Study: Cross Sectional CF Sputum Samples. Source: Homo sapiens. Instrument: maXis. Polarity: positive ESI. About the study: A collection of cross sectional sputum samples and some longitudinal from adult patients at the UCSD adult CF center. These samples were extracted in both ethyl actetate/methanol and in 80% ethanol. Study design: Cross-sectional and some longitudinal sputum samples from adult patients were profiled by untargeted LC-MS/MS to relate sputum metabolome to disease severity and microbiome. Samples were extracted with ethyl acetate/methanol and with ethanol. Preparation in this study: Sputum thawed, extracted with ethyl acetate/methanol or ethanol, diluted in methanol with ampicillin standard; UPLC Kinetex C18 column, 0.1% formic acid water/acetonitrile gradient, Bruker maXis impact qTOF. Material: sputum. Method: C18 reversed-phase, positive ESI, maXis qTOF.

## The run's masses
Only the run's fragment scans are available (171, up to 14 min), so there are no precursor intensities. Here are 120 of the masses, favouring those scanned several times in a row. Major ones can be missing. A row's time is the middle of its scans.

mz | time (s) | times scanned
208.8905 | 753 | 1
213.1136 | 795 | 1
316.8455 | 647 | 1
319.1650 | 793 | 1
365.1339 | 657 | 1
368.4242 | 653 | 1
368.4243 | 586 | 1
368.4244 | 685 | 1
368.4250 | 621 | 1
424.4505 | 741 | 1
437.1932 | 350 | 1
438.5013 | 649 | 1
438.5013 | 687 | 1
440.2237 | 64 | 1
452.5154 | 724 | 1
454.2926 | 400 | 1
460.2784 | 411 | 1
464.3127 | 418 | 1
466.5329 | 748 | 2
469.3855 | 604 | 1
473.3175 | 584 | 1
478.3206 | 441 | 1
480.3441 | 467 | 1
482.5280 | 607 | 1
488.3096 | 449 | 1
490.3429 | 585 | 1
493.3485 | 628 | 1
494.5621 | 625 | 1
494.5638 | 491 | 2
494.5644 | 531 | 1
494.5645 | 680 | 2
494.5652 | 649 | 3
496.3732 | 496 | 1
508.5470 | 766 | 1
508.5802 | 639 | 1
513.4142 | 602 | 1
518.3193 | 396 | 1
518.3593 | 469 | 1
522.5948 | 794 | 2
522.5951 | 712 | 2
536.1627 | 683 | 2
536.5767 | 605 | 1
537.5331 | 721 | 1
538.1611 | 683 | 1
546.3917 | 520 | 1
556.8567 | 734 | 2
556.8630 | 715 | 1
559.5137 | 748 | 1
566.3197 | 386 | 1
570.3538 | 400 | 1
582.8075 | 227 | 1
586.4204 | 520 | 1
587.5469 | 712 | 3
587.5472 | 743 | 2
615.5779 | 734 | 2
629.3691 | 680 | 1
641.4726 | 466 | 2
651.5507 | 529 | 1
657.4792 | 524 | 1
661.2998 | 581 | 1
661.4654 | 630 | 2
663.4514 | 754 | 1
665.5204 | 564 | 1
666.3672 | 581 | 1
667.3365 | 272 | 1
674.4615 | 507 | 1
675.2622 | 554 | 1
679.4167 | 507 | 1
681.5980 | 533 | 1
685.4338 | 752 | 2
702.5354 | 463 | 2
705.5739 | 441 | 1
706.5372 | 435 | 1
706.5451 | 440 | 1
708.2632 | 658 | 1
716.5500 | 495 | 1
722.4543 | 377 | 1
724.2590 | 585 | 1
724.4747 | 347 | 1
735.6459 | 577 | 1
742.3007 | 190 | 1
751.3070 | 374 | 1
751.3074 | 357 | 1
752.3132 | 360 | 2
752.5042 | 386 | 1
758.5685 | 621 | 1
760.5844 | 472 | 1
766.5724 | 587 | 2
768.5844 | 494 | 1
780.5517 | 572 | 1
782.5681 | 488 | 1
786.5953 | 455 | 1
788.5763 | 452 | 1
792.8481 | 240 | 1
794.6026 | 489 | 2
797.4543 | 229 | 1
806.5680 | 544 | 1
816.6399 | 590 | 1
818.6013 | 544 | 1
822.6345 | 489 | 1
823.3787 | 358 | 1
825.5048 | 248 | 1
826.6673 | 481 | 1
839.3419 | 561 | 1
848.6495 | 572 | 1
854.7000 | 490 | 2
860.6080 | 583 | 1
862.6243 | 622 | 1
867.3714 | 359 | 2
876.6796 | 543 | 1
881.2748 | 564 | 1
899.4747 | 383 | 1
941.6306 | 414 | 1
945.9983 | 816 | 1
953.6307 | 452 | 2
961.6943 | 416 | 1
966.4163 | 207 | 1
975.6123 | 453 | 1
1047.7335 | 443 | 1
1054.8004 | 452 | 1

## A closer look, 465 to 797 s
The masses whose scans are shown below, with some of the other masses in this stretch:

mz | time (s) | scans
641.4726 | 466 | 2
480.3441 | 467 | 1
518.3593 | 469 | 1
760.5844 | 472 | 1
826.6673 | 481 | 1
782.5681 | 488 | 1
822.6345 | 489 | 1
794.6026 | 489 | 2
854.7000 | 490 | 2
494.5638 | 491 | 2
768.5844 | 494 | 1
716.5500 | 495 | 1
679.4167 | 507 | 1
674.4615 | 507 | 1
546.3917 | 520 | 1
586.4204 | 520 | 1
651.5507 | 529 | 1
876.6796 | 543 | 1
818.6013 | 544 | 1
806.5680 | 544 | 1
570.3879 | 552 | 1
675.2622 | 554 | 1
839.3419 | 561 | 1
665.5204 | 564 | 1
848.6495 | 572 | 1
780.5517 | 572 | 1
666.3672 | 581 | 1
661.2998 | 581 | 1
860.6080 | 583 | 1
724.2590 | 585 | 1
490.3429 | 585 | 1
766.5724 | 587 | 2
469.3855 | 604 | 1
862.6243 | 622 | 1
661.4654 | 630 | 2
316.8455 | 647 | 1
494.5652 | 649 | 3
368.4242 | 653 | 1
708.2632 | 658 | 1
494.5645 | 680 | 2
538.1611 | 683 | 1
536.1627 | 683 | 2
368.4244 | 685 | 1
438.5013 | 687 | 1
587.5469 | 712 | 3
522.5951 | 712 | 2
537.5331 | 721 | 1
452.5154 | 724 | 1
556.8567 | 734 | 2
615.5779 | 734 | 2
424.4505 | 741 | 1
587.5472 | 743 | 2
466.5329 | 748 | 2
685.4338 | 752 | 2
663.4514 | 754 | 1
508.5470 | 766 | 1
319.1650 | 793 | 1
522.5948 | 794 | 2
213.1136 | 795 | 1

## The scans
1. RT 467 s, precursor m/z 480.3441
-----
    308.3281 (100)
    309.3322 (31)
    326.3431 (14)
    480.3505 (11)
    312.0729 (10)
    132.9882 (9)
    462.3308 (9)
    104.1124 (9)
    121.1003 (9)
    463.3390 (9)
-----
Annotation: Tentative composition C24H51NO6P+.

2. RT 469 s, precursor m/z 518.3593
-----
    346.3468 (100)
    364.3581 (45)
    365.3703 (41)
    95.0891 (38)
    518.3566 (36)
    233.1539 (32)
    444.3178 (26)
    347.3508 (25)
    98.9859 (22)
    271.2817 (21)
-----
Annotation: A weak lead: LPE 22:1, C27H54NO7P, [M+H-H2O]+.

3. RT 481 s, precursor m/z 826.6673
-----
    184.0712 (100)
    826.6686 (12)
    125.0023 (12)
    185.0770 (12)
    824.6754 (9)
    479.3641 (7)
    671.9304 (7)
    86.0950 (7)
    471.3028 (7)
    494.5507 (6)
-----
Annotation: Tentative composition C48H93NO7P+.

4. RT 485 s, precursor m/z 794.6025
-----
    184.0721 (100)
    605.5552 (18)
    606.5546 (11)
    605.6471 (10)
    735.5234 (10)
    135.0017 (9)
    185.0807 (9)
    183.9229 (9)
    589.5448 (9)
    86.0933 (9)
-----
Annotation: Probably PC O-38:5, C46H84NO7P, as [M+H]+.
Fragment ions:
- 606.5546: C35H77NO4P+
- 605.5552: C42H71NO+•
- 185.0807: C9H13O4+
- 184.0721: C5H15NO4P+

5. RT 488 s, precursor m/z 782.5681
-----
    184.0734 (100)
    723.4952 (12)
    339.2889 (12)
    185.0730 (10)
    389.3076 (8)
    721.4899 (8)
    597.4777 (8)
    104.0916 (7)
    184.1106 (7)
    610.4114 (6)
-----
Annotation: Probably PC 36:4, C44H80NO8P, as [M+H]+.
Fragment ions:
- 723.4952: C41H72O8P+
- 339.2889: C21H39O3+
- 184.1106: C6H19NO3P+
- 184.0734: C5H15NO4P+

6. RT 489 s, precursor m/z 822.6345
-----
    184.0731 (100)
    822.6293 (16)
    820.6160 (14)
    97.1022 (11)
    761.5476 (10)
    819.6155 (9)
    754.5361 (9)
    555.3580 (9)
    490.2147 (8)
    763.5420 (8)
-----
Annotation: Tentative composition C48H89NO7P+.
Fragment ions:
- 822.6293: precursor
- 184.0731: C5H15NO4P+
- 97.1022: C7H13+

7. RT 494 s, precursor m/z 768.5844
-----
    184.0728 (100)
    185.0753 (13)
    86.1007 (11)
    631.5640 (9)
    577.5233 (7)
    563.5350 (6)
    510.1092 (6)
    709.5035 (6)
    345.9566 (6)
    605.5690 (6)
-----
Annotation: A weak lead: PC O-36:4, C44H82NO7P, [M+H]+.
Fragment ions:
- 631.5640: C41H75O4+
- 605.5690: C43H73O+
- 184.0728: C5H15NO4P+

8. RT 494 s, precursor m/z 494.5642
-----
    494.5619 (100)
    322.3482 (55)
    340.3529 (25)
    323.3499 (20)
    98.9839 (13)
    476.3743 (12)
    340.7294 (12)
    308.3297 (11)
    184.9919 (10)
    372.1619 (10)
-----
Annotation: Tentative composition C34H72N+. This scan alone may not settle the call. Much of the strong signal is not assigned to this ion.

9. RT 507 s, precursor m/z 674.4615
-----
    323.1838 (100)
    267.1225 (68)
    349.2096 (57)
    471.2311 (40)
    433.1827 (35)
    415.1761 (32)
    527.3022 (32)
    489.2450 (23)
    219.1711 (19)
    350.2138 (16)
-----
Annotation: Tentative composition C39H64NO8+. Likely class: Benzene and substituted derivatives. This scan alone may not settle the call.
Fragment ions:
- 489.2450: C27H37O8+
- 433.1827: C23H29O8+
- 323.1838: C18H27O5+
- 267.1225: C14H19O5+

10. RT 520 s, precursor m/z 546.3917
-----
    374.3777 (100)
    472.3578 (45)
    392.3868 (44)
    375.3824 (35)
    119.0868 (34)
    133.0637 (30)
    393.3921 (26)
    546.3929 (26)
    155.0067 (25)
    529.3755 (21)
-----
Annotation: Not annotated.

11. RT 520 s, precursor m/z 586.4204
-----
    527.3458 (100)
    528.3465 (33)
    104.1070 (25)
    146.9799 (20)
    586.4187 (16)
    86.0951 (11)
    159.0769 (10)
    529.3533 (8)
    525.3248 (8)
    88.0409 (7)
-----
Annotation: Probably LPC O-22:1, C30H62NO6P, as [M+Na]+.
Fragment ions:
- 586.4187: precursor
- 527.3458: C27H53NaO6P+
- 104.1070: C5H14NO+

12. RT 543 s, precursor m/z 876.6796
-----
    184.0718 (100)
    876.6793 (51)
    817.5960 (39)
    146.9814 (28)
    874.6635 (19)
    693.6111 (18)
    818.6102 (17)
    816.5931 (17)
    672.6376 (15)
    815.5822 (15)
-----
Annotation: A weak lead: PC O-44:6, C52H94NO7P, [M+H]+. This scan alone may not settle the call.
Fragment ions:
- 876.6793: precursor
- 818.6102: C48H85NO7P+
- 672.6376: C41H87NO3P+

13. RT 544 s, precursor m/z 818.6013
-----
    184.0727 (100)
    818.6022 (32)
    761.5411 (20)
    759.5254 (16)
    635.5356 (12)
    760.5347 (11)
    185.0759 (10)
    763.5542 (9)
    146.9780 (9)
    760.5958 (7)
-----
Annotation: Ion C48H85NO7P+, likely [M+H]+ of C48H84NO7P; structure open.
Fragment ions:
- 818.6022: precursor
- 760.5958: C46H83NO5P+
- 760.5347: C45H77O7P+•
- 184.0727: C5H15NO4P+

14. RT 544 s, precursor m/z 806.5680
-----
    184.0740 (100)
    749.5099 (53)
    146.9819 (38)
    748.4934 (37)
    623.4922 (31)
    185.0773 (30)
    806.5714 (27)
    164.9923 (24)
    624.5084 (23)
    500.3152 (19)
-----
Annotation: Probably PC 38:6, C46H80NO8P, as [M+H]+.
Fragment ions:
- 806.5714: precursor
- 749.5099: C43H74O8P+
- 748.4934: C42H71NO8P+
- 500.3152: C26H47NO6P+
- 184.0740: C5H15NO4P+

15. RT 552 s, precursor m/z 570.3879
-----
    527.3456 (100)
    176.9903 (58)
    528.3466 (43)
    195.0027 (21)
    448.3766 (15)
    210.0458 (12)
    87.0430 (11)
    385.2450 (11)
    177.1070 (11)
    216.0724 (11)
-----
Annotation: Tentative composition C29H58NNaO6P+. Another ion of the same compound would help confirm this.

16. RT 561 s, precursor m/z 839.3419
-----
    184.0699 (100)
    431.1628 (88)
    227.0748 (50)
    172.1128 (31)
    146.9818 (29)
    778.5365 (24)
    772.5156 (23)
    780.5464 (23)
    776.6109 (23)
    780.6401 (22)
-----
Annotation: By mass alone: 172.1128 C12H14N+.

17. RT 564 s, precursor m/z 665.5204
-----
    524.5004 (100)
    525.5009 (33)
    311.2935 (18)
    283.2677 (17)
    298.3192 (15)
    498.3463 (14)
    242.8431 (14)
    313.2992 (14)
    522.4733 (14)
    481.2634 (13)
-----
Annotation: Precursor loses C2H8NO4P to 524.5004.

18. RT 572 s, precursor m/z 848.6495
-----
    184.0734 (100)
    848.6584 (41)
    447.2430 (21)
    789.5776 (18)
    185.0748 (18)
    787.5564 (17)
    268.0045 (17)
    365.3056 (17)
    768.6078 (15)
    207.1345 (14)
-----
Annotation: A weak lead: PC O-42:6, C50H90NO7P, [M+H]+. This scan alone may not settle the call.
Fragment ions:
- 848.6584: precursor
- 789.5776: C47H82O7P+
- 768.6078: C48H83NO4P+
- 365.3056: C23H41O3+
- 184.0734: C5H15NO4P+

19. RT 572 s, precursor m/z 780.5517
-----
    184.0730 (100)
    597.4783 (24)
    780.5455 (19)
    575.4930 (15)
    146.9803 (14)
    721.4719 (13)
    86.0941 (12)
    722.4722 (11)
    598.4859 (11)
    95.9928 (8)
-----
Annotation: Ion C44H79NO8P+, likely [M+H]+ of C44H78NO8P; structure open.
Fragment ions:
- 780.5455: precursor
- 722.4722: C40H69NO8P+
- 598.4859: C38H64NO4+
- 184.0730: C5H15NO4P+

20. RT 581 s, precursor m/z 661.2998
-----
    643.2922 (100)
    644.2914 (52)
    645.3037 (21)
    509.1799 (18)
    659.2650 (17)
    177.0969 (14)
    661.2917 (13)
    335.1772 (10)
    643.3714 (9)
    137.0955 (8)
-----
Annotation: Precursor loses H2O to 643.2922.

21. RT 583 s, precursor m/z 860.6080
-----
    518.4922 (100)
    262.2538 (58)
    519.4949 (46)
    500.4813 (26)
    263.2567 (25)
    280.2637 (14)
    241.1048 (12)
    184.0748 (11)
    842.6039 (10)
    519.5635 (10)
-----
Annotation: A weak lead: Hex2Cer 34:2;O2, C46H85NO13, [M+H]+.
Fragment ions:
- 842.6039: C46H84NO12+
- 518.4922: C34H64NO2+
- 500.4813: C34H62NO+
- 280.2637: C18H34NO+
- 262.2538: C18H32N+
- 184.0748: C12H10NO+

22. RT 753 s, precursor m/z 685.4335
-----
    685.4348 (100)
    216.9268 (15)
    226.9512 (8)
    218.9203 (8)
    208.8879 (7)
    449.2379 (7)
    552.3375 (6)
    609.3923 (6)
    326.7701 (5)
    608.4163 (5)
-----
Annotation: Ion formula C42H63NaO4P+; adduct and structure open. Another ion of the same compound would help confirm this.

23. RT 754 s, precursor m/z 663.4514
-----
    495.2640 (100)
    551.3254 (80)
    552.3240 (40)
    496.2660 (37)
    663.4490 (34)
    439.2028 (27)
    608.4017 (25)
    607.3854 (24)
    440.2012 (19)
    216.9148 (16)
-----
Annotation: Tentatively Tris(2,4-di-tert-butylphenyl)phosphate, CC(C)(C)c1ccc(OP(=O)(Oc2ccc(C(C)(C)C)cc2C(C)(C)C)Oc2ccc(C(C)(C)C)cc2C(C)(C)C)c(C(C)(C)C)c1 (C42H63O4P, [M+H]+).

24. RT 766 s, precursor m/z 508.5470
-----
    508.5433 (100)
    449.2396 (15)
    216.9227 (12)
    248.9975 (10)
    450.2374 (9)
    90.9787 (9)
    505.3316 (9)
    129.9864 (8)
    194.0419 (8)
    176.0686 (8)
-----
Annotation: Tentative composition C34H70NO+. This scan alone may not settle the call.

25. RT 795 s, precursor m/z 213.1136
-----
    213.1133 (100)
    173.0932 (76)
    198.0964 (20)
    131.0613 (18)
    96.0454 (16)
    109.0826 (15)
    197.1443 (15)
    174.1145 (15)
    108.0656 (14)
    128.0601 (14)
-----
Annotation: Tentative composition C12H13N4+. The call may need more than this one scan.

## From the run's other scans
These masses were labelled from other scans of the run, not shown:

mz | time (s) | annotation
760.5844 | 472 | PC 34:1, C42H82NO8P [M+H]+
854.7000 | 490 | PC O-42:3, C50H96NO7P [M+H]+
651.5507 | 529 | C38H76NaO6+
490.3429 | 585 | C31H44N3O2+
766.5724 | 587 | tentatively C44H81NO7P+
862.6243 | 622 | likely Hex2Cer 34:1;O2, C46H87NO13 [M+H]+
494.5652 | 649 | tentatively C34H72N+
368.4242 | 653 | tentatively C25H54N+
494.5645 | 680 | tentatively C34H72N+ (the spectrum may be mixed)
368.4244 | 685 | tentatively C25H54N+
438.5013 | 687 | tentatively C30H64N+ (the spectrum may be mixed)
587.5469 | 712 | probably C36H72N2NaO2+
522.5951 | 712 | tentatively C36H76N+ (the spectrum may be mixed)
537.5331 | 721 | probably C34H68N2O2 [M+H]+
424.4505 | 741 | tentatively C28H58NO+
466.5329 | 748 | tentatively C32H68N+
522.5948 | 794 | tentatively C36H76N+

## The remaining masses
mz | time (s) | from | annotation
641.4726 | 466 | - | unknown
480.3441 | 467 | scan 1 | tentatively C24H51NO6P+
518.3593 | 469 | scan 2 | tentatively LPE 22:1, C27H54NO7P [M+H-H2O]+
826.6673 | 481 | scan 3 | tentatively C48H93NO7P+
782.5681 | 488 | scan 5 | likely PC 36:4, C44H80NO8P [M+H]+
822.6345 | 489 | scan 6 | tentatively C48H89NO7P+
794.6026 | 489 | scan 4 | likely PC O-38:5, C46H84NO7P [M+H]+
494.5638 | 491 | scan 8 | tentatively C34H72N+ (the spectrum may be mixed)
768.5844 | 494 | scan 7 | tentatively PC O-36:4, C44H82NO7P [M+H]+
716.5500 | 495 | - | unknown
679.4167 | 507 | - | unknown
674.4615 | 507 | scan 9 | tentatively C39H64NO8+
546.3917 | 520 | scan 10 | unknown
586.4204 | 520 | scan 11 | likely LPC O-22:1, C30H62NO6P [M+Na]+
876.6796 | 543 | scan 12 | tentatively PC O-44:6, C52H94NO7P [M+H]+
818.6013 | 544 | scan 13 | probably C48H84NO7P [M+H]+
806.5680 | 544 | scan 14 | likely PC 38:6, C46H80NO8P [M+H]+
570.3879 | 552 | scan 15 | tentatively C29H58NNaO6P+
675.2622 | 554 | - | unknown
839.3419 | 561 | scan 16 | unknown
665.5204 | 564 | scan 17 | unknown
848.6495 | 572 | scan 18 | tentatively PC O-42:6, C50H90NO7P [M+H]+
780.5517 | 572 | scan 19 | probably C44H78NO8P [M+H]+
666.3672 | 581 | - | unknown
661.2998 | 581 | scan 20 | unknown
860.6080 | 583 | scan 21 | tentatively Hex2Cer 34:2;O2, C46H85NO13 [M+H]+
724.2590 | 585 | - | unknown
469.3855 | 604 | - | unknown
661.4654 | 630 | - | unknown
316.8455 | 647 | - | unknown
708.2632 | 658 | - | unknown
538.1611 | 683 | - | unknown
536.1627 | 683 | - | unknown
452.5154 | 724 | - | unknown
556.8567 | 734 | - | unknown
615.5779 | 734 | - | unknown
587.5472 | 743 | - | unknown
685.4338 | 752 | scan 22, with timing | probably [M+Na]+ of the molecule that gives 663.4514 (tentatively Tris(2,4-di-tert-butylphenyl)phosphate), usually a lab contaminant
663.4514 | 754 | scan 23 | tentatively Tris(2,4-di-tert-butylphenyl)phosphate, C42H63O4P [M+H]+, usually a lab contaminant
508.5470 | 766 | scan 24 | tentatively C34H70NO+
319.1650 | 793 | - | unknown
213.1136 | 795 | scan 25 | tentatively C12H13N4+

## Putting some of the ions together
- At 754 s, 2 masses probably come from one molecule, tentatively Tris(2,4-di-tert-butylphenyl)phosphate (C42H63O4P), usually a lab contaminant: 663.4514 [M+H]+ and 685.4338 [M+Na]+.